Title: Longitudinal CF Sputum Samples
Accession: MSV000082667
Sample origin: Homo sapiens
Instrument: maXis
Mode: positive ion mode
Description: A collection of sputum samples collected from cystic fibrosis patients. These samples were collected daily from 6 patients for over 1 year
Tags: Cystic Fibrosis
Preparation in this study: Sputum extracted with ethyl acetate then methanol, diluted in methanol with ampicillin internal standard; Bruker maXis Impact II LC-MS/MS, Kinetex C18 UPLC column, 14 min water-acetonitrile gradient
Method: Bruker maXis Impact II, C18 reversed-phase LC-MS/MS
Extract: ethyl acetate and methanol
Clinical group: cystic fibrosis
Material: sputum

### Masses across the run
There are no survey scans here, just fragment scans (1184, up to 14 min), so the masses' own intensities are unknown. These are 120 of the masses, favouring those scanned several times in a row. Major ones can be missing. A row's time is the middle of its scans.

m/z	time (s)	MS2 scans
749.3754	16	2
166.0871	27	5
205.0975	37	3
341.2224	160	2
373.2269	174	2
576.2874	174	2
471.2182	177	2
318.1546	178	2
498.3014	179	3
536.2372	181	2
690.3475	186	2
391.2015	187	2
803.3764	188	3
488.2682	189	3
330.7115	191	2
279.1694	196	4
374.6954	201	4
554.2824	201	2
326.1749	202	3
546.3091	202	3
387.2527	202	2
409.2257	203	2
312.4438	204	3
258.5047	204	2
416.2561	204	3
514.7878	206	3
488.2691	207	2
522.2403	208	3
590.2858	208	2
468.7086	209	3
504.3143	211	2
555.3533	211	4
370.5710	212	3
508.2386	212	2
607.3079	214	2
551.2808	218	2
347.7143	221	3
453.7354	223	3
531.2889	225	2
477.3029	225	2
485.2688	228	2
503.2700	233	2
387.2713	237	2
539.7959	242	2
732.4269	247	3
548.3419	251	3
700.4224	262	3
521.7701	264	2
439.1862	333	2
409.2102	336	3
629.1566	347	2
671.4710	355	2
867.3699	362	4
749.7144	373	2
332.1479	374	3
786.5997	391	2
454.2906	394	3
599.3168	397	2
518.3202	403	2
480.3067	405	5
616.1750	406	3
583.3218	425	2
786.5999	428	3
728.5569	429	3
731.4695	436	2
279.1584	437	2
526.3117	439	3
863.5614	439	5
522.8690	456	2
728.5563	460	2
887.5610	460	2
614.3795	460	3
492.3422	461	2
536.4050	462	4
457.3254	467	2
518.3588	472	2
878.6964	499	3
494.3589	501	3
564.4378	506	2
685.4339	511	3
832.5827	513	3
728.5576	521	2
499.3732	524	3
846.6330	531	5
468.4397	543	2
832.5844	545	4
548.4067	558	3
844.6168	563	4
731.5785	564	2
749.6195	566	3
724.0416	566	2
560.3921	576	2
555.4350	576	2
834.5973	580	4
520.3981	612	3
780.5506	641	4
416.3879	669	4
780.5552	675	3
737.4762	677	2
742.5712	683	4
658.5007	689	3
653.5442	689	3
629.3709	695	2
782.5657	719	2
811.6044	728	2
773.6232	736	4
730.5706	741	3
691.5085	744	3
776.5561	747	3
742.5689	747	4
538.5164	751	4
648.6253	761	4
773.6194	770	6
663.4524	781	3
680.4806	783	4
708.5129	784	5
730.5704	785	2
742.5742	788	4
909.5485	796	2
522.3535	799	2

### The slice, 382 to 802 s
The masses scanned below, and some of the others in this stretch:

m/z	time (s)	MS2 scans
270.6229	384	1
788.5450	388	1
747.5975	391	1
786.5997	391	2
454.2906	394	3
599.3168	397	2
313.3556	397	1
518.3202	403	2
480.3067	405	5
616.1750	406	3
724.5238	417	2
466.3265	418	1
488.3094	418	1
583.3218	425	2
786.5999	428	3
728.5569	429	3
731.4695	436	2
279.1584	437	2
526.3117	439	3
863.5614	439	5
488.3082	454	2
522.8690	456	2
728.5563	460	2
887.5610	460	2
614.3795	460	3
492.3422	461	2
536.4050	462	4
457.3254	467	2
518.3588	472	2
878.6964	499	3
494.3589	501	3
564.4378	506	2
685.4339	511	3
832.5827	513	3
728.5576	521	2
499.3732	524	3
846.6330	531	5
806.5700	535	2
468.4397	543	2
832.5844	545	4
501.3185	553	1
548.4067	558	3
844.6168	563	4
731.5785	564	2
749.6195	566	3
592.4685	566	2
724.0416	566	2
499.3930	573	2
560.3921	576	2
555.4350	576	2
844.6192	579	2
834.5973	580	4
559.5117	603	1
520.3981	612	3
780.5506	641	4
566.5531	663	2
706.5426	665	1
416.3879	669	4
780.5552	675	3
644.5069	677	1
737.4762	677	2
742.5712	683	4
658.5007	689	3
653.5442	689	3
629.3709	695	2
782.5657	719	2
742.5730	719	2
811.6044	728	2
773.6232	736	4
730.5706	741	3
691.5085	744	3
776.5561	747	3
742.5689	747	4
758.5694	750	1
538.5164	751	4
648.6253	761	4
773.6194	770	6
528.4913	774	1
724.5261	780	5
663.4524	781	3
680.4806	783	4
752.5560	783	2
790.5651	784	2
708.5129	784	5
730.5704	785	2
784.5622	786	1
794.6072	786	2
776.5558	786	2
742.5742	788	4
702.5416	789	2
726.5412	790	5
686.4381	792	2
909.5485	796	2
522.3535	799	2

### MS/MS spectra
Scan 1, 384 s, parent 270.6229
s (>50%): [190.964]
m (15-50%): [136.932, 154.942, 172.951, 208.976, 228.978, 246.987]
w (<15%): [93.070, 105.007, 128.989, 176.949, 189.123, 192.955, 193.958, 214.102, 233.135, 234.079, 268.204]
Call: Reads as inorganic or metal-containing ion. A better scan would help confirm this. Confidence 0.75.

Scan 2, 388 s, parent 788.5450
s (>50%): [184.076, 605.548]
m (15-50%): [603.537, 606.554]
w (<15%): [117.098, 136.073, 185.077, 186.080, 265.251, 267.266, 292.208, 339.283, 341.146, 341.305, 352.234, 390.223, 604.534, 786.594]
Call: Likely formula C42H78NO10P ([M+H]+, ion C42H79NO10P+). Confidence 0.93. Likely class: Glycerophospholipids.
Peaks:
  184.076 = C12H10NO+
  265.251 = C18H33O+
  341.305 = C21H41O3+
  352.234 = C16H34NO7+
  603.537 = C39H71O4+
  605.548 = C39H73O4+

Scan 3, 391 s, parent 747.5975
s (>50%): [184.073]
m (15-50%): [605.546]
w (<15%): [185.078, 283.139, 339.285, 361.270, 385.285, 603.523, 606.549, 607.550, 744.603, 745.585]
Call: Formula candidates: C41H84N2O7P+, score 0.14. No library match.

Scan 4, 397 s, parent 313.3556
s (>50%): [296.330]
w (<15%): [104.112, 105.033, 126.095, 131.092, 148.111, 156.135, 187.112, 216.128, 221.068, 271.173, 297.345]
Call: Ion formula probably C20H45N2+. Confidence 0.64.
Peaks:
  296.330 = C20H42N+ (NH3 lost)

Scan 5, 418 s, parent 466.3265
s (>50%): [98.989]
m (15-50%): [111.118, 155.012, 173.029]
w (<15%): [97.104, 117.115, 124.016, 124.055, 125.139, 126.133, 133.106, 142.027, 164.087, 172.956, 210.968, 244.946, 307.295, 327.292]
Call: Ion formula probably C23H49NO6P+. Much of the strong signal is not assigned to this ion.

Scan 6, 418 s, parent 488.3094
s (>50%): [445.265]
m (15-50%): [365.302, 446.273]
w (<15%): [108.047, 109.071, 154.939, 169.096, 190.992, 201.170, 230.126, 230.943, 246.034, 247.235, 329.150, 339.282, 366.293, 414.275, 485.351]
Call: Tentatively the lipid LPE O-18:1 (C23H48NO6P, [M+Na]+). Confidence 0.52.
Peaks:
  329.150 = C14H27NaO5P+
  365.302 = C21H42NaO3+
  445.265 = C21H43NaO6P+ (C2H5N lost)

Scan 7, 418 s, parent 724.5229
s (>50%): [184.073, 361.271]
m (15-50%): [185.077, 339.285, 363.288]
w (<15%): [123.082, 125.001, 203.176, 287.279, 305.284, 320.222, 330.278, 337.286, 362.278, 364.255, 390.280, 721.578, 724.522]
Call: Ion formula probably C41H75NO7P+. Confidence 0.82. Likely class: Glycerophospholipids.
Peaks:
  125.001 = C2H6O4P+
  305.284 = C21H37O+
  320.222 = C19H30NO3+
  330.278 = C22H36NO+
  339.285 = C21H39O3+
  361.271 = C23H37O3+
  363.288 = C23H39O3+
  724.522 = C41H75NO7P+ precursor

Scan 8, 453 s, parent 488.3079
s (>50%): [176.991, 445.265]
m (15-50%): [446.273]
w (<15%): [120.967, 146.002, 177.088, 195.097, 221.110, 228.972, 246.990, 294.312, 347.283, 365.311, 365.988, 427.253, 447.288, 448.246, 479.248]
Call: Tentatively the lipid LPE O-18:1 (C23H48NO6P, [M+Na]+). Confidence 0.66.
Peaks:
  120.967 = C2H2O4P+
  176.991 = C3H7NaO5P+
  195.097 = C9H16NaO3+
  294.312 = C20H40N+
  427.253 = C21H41NaO5P+ (C2H7NO lost)
  445.265 = C21H43NaO6P+ (C2H5N lost)

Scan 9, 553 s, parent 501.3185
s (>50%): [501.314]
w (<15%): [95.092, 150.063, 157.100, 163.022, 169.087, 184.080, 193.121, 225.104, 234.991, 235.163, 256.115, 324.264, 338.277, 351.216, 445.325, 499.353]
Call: Likely formula C28H46O6 ([M+Na]+, ion C28H46NaO6+). Another ion of the same compound would help confirm this. Confidence 0.79.
Peaks:
  169.087 = C9H13O3+
  501.314 = C28H46NaO6+ precursor

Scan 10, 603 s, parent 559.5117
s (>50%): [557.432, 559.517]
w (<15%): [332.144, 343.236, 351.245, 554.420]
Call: Ion formula probably C34H68N2NaO2+. Another ion of the same compound would help confirm this. Much of the strong signal is not assigned to this ion.

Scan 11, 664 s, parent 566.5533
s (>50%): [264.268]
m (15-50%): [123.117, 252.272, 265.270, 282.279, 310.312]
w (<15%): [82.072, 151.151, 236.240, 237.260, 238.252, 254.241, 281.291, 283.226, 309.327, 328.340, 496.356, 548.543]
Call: Tentatively the lipid Cer 36:1;O2 (C36H71NO3, [M+H]+). Confidence 0.55.
Peaks:
  123.117 = C9H15+
  238.252 = C16H32N+
  264.268 = C18H34N+
  282.279 = C18H36NO+
  283.226 = C17H31O3+
  310.312 = C20H40NO+
  548.543 = C36H70NO2+ (H2O lost)

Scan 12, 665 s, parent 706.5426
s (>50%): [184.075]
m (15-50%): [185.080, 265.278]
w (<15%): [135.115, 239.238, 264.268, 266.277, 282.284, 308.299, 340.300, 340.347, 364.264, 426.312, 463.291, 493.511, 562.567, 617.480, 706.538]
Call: Tentatively the lipid PC 30:0 (C38H76NO8P, [M+H]+). A better scan would help confirm this. Confidence 0.64.
Peaks:
  239.238 = C16H31O+
  264.268 = C18H34N+
  340.300 = C24H38N+
  706.538 = C38H77NO8P+ precursor

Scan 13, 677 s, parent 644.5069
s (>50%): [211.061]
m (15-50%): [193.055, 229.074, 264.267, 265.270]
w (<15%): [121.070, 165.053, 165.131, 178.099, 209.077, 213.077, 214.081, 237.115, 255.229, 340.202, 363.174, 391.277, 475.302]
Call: Tentatively the lipid HexCer 30:1;O2 (C36H69NO8, [M+H]+). A better scan would help confirm this. Confidence 0.68.
Peaks:
  165.053 = C9H9O3+
  211.061 = C10H11O5+
  213.077 = C10H13O5+
  255.229 = C16H31O2+
  264.267 = C18H34N+

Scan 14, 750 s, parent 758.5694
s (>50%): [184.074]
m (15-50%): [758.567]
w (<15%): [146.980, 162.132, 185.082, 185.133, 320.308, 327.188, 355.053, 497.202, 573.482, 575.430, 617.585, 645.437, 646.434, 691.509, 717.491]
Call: Likely formula C42H80NO8P ([M+H]+, ion C42H81NO8P+). Confidence 0.75. Likely class: Glycerophospholipids.
Peaks:
  185.082 = C9H13O4+
  185.133 = C14H17+
  573.482 = C37H65O4+
  691.509 = C41H72O6P+
  758.567 = C42H81NO8P+ precursor

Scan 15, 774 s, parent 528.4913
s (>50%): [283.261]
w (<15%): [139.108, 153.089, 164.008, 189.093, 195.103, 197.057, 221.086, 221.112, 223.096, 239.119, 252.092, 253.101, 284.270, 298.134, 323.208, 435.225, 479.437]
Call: Ion formula probably C32H66NO4+. A better scan would help confirm this. Confidence 0.63.
Peaks:
  153.089 = C9H13O2+
  283.261 = C18H35O2+

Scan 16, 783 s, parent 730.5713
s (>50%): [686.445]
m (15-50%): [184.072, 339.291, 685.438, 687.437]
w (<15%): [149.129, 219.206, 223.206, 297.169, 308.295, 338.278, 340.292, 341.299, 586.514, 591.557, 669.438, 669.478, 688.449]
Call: Ion formula probably C41H81NO7P+. Much of the strong signal is not assigned to this ion.

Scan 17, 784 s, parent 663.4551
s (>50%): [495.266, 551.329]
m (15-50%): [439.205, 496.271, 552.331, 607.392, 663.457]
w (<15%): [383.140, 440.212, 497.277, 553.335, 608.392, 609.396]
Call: Level 2: Tris(2,4-di-tert-butylphenyl)phosphate | C42H63O4P | [M+H]+ | CC(C)(C)c1ccc(OP(=O)(Oc2ccc(C(C)(C)C)cc2C(C)(C)C)Oc2ccc(C(C)(C)C)cc2C(C)(C)C)c(C(C)(C)C)c1. Belongs to Organic acids and derivatives / Organic phosphoric acids and derivatives.
Peaks:
  383.140 = C22H24O4P+
  439.205 = C26H32O4P+
  495.266 = C30H40O4P+
  497.277 = C30H42O4P+
  551.329 = C34H48O4P+
  607.392 = C38H56O4P+ (C4H8 lost)
  663.457 = C42H64O4P+ precursor

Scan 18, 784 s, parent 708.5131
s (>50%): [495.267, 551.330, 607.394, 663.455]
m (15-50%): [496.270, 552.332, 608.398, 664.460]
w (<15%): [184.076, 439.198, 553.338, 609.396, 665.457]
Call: Mass differences fit C2H7N to 663.455. Formula candidates: C37H75NO9P+, score 0.26. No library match.

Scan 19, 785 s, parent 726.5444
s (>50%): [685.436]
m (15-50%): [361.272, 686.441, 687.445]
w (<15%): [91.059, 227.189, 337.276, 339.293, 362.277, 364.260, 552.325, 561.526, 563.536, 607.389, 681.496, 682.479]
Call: Composition C41H77NO7P+; not identified further. A better scan would help confirm this. Much of the strong signal is not assigned to this ion.

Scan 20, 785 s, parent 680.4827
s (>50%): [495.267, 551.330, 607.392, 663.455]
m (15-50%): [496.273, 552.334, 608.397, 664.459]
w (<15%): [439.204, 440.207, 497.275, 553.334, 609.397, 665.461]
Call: Comes out with scan 17, and together they fit one molecule, C42H63O4P, as [M+H]+ there and [M+NH4]+ here. [M+NH4]+ of C42H63O4P; best candidate, uncertain: Tris(2,4-di-tert-butylphenyl)phosphate, CC(C)(C)c1ccc(OP(=O)(Oc2ccc(C(C)(C)C)cc2C(C)(C)C)Oc2ccc(C(C)(C)C)cc2C(C)(C)C)c(C(C)(C)C)c1. Confidence 0.63. Likely class: Organic phosphoric acids and derivatives.
Candidates for C42H63O4P [M+NH4]+, with the chance of each:
  Tris(2,4-di-tert-butylphenyl)phosphate, CC(C)(C)c1ccc(OP(=O)(Oc2ccc(C(C)(C)C)cc2C(C)(C)C)Oc2ccc(C(C)(C)C)cc2C(C)(C)C)c(C(C)(C)C)c1: 0.63
  none of these: 0.37
Peaks:
  439.204 = C26H32O4P+
  495.267 = C30H40O4P+
  551.330 = C34H48O4P+
  607.392 = C38H56O4P+ (C4H11N lost)
  663.455 = C42H64O4P+ (NH3 lost)

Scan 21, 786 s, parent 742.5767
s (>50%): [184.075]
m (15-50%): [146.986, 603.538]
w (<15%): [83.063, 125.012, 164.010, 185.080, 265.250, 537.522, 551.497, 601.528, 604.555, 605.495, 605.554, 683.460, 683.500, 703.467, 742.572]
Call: Probably PC O-34:3, C42H80NO7P, as [M+H]+. A better scan would help confirm this. Confidence 0.71.
Peaks:
  164.010 = C4H7NO4P+
  184.075 = C12H10NO+
  603.538 = C39H71O4+
  605.554 = C39H73O4+
  683.500 = C39H72O7P+ (C3H9N lost)
  742.572 = C42H81NO7P+ precursor

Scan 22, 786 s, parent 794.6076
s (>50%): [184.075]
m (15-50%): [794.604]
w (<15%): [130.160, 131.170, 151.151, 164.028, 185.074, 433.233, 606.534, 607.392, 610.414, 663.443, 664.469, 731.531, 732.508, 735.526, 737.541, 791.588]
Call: Likely formula C46H84NO7P ([M+H]+, ion C46H85NO7P+). A better scan would help confirm this. Confidence 0.78.
Peaks:
  130.160 = C8H20N+
  184.075 = C12H10NO+
  731.531 = C44H76O6P+
  735.526 = C43H76O7P+ (C3H9N lost)
  794.604 = C46H85NO7P+ precursor

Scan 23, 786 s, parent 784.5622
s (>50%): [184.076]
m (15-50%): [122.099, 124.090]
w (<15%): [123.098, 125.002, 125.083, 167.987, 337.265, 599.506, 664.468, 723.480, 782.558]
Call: Likely arachidonoyl monothiophosphatidylcholine, CCCCCC=CCC=CCC=CCC=CCCCC(=O)SC(COCCCCCCCCCCCCCCCC)COP(=O)(O)OCC[N+](C)(C)C or a close isomer (C44H83NO6PS, [M]+). Confidence 0.83.
Peaks:
  184.076 = C12H10NO+

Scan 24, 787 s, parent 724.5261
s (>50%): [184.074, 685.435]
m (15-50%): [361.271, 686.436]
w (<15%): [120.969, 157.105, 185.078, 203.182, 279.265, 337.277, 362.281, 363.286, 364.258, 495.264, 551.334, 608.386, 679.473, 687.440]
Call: Ion formula probably C39H76NNaO7P+. Another ion of the same compound would help confirm this. Much of the strong signal is not assigned to this ion.

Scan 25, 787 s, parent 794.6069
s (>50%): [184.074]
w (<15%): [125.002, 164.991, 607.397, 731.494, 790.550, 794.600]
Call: Probably PC O-38:5, C46H84NO7P, as [M+H]+. Confidence 0.75.

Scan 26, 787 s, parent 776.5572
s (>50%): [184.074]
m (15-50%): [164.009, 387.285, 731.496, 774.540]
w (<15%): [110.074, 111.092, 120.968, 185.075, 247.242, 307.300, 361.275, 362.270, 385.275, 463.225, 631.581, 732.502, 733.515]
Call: Ion formula probably C45H79NO7P+. Confidence 0.75. Likely class: Glycerophospholipids.
Peaks:
  120.968 = C2H2O4P+
  164.009 = C4H7NO4P+
  247.242 = C18H31+
  307.300 = C21H39O+
  361.275 = C23H37O3+
  362.270 = C22H36NO3+
  387.285 = C25H39O3+
  463.225 = C25H36O6P+
  731.496 = C43H72O7P+ (C2H7N lost)
  733.515 = C43H74O7P+ (C2H5N lost)

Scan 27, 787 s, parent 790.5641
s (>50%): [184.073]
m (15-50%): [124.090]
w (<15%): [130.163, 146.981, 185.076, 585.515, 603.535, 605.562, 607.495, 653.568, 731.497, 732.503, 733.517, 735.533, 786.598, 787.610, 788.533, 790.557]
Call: Tentatively the lipid PC 34:2;O2 (C42H80NO10P, [M+H]+). A better scan would help confirm this. Confidence 0.52.
Peaks:
  603.535 = C39H71O4+
  605.562 = C36H78O4P+
  790.557 = C42H81NO10P+ precursor

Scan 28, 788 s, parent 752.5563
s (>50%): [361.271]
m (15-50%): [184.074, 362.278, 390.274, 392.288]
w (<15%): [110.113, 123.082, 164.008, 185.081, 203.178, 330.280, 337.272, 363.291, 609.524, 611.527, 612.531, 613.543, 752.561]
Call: Probably PE O-36:2, C41H80NO7P, as [M+Na]+. Another ion of the same compound would help confirm this. Confidence 0.90.
Peaks:
  164.008 = C2H8NNaO4P+
  185.081 = C9H13O4+
  363.291 = C23H39O3+
  752.561 = C41H80NNaO7P+ precursor

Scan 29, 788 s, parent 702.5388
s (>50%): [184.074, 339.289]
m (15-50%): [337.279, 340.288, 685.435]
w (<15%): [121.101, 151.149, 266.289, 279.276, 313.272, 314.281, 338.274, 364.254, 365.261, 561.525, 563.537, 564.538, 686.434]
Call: Ion formula probably C39H77NO7P+. Confidence 0.89. Likely class: Glycerophospholipids.
Peaks:
  121.101 = C9H13+
  151.149 = C11H19+
  313.272 = C19H37O3+
  339.289 = C21H39O3+
  561.525 = C37H69O3+
  563.537 = C37H71O3+

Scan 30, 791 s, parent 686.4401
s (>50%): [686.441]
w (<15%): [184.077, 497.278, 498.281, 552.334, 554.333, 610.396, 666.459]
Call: Ion formula probably C36H65NO9P+. A better scan would help confirm this.

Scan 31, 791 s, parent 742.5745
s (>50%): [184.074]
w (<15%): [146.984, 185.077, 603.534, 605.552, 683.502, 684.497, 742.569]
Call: Probably PC O-34:3, C42H80NO7P, as [M+H]+. Confidence 0.77.
Peaks:
  603.534 = C39H71O4+
  605.552 = C39H73O4+
  683.502 = C39H72O7P+ (C3H9N lost)
  684.497 = C38H71NO7P+ (C4H10 lost)
  742.569 = C42H81NO7P+ precursor

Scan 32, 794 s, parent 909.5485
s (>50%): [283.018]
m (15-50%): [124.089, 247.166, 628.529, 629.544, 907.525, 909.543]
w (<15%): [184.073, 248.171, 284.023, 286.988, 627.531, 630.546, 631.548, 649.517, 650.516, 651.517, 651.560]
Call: Tentatively the lipid PI 38:4 (C47H83O13P, [M+Na]+). Confidence 0.58.

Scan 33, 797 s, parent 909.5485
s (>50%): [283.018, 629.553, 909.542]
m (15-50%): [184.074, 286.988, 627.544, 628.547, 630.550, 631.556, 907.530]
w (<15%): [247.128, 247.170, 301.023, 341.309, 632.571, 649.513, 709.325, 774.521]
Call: Tentatively the lipid PI 38:4 (C47H83O13P, [M+Na]+). Confidence 0.58.
Peaks:
  247.128 = C13H20NaO3+
  247.170 = C16H23O2+
  709.325 = C34H55NaO12P+
  909.542 = C47H83NaO13P+ precursor

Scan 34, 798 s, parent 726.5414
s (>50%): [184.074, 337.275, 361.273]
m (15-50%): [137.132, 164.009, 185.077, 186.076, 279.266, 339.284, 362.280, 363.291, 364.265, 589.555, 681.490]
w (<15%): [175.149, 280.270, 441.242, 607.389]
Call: Ion formula probably C41H77NO7P+. Confidence 0.58.
Peaks:
  137.132 = C10H17+
  164.009 = C4H7NO4P+
  175.149 = C13H19+
  279.266 = C19H35O+
  337.275 = C21H37O3+
  361.273 = C23H37O3+
  441.242 = C23H38O6P+
  589.555 = C39H73O3+
  681.490 = C39H70O7P+ (C2H7N lost)

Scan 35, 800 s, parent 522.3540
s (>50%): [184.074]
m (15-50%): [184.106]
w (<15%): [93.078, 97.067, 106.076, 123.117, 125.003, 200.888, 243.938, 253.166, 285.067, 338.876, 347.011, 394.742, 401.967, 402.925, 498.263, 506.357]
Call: Ion formula probably C26H53NO7P+. Confidence 0.61. Likely class: Glycerophospholipids.
Peaks:
  123.117 = C9H15+

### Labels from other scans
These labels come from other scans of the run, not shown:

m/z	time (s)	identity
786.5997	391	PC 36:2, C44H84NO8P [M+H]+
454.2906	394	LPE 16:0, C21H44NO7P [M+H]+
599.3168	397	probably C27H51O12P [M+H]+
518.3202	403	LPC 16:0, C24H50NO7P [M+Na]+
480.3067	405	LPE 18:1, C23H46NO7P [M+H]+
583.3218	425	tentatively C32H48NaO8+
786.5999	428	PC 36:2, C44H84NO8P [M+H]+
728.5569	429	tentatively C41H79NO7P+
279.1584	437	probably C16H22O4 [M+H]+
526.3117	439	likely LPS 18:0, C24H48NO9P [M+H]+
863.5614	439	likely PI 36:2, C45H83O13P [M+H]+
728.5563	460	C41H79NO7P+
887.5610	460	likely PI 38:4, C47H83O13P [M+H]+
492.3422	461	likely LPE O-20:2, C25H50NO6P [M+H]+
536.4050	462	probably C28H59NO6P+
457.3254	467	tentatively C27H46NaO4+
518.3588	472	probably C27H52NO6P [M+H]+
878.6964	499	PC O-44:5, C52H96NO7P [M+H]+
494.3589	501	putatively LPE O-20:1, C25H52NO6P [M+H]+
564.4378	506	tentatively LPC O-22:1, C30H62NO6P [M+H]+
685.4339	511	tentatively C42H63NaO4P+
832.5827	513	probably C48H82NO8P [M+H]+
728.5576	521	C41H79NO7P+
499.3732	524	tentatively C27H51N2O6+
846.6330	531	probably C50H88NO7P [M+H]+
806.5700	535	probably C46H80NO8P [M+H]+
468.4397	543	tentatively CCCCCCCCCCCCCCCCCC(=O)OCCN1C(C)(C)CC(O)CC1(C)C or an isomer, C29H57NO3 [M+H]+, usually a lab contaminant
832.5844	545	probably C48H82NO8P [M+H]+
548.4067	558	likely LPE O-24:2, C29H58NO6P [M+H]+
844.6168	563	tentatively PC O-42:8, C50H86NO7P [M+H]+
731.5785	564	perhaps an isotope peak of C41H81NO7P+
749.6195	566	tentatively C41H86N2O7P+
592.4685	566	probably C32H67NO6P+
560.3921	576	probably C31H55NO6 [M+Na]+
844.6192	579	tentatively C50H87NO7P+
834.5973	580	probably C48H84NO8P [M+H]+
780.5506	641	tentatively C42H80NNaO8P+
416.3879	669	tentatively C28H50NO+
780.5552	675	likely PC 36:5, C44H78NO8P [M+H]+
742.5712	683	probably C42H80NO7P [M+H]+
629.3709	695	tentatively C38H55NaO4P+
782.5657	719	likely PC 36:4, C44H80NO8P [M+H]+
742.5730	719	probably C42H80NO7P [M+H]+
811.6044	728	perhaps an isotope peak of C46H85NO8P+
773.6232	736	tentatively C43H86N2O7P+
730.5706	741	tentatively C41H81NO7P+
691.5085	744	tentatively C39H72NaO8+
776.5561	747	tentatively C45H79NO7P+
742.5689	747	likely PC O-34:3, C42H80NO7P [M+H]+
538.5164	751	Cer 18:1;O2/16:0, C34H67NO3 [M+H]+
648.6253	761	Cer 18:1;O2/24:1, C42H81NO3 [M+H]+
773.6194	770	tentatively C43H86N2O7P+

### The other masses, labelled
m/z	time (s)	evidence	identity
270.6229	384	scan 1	probably an inorganic or metal-containing ion
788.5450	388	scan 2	probably C42H78NO10P [M+H]+
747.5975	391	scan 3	unknown
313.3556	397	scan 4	tentatively C20H45N2+
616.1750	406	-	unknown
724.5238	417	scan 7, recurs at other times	tentatively C41H75NO7P+ (perhaps background, or a peak's tail)
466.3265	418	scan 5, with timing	probably [M+H]+ of the molecule that gives 488.3094 (tentatively LPE O-18:1)
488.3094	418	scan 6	tentatively LPE O-18:1, C23H48NO6P [M+Na]+
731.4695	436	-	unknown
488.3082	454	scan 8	tentatively LPE O-18:1, C23H48NO6P [M+Na]+
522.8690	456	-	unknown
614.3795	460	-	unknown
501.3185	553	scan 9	probably C28H46O6 [M+Na]+
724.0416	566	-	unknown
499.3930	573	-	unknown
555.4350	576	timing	probably [M+NH4]+ of the molecule that gives 560.3921 (C31H55NO6)
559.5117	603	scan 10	tentatively C34H68N2NaO2+ (the spectrum may be mixed)
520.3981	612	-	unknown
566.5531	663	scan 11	tentatively Cer 36:1;O2, C36H71NO3 [M+H]+
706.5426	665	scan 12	tentatively PC 30:0, C38H76NO8P [M+H]+
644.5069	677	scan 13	tentatively HexCer 30:1;O2, C36H69NO8 [M+H]+
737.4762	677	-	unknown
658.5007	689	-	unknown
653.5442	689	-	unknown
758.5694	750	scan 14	probably C42H80NO8P [M+H]+
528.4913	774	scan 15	tentatively C32H66NO4+
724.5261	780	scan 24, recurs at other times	tentatively C39H76NNaO7P+ (the spectrum may be mixed) (perhaps background, or a peak's tail)
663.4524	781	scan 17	putatively Tris(2,4-di-tert-butylphenyl)phosphate, C42H63O4P [M+H]+, usually a lab contaminant
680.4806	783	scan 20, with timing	probably [M+NH4]+ of the molecule that gives 663.4524 (putatively Tris(2,4-di-tert-butylphenyl)phosphate), usually a lab contaminant
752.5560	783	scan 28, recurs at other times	likely PE O-36:2, C41H80NO7P [M+Na]+ (perhaps background, or a peak's tail)
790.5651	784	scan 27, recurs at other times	tentatively PC 34:2;O2, C42H80NO10P [M+H]+ (perhaps background, or a peak's tail)
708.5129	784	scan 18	unknown
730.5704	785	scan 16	tentatively C41H81NO7P+ (the spectrum may be mixed)
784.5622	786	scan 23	likely arachidonoyl monothiophosphatidylcholine or an isomer, C44H83NO6PS [M]+
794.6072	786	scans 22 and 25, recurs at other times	likely PC O-38:5, C46H84NO7P [M+H]+ (perhaps background, or a peak's tail)
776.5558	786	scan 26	tentatively C45H79NO7P+
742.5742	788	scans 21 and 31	likely PC O-34:3, C42H80NO7P [M+H]+
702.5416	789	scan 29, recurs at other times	tentatively C39H77NO7P+ (perhaps background, or a peak's tail)
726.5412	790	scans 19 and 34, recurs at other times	probably C41H77NO7P+ (the spectrum may be mixed) (perhaps background, or a peak's tail)
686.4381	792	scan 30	tentatively C36H65NO9P+
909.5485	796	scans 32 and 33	tentatively PI 38:4, C47H83O13P [M+Na]+
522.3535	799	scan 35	tentatively C26H53NO7P+

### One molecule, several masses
- At 418 s, 2 masses probably come from one molecule, tentatively LPE O-18:1 (C23H48NO6P): 488.3094 [M+Na]+ and 466.3265 [M+H]+.
- At 576 s, 2 masses probably come from one molecule, C31H55NO6: 560.3921 [M+Na]+ and 555.4350 [M+NH4]+.
- At 781 s, 2 masses probably come from one molecule, putatively Tris(2,4-di-tert-butylphenyl)phosphate (C42H63O4P), usually a lab contaminant: 663.4524 [M+H]+ and 680.4806 [M+NH4]+.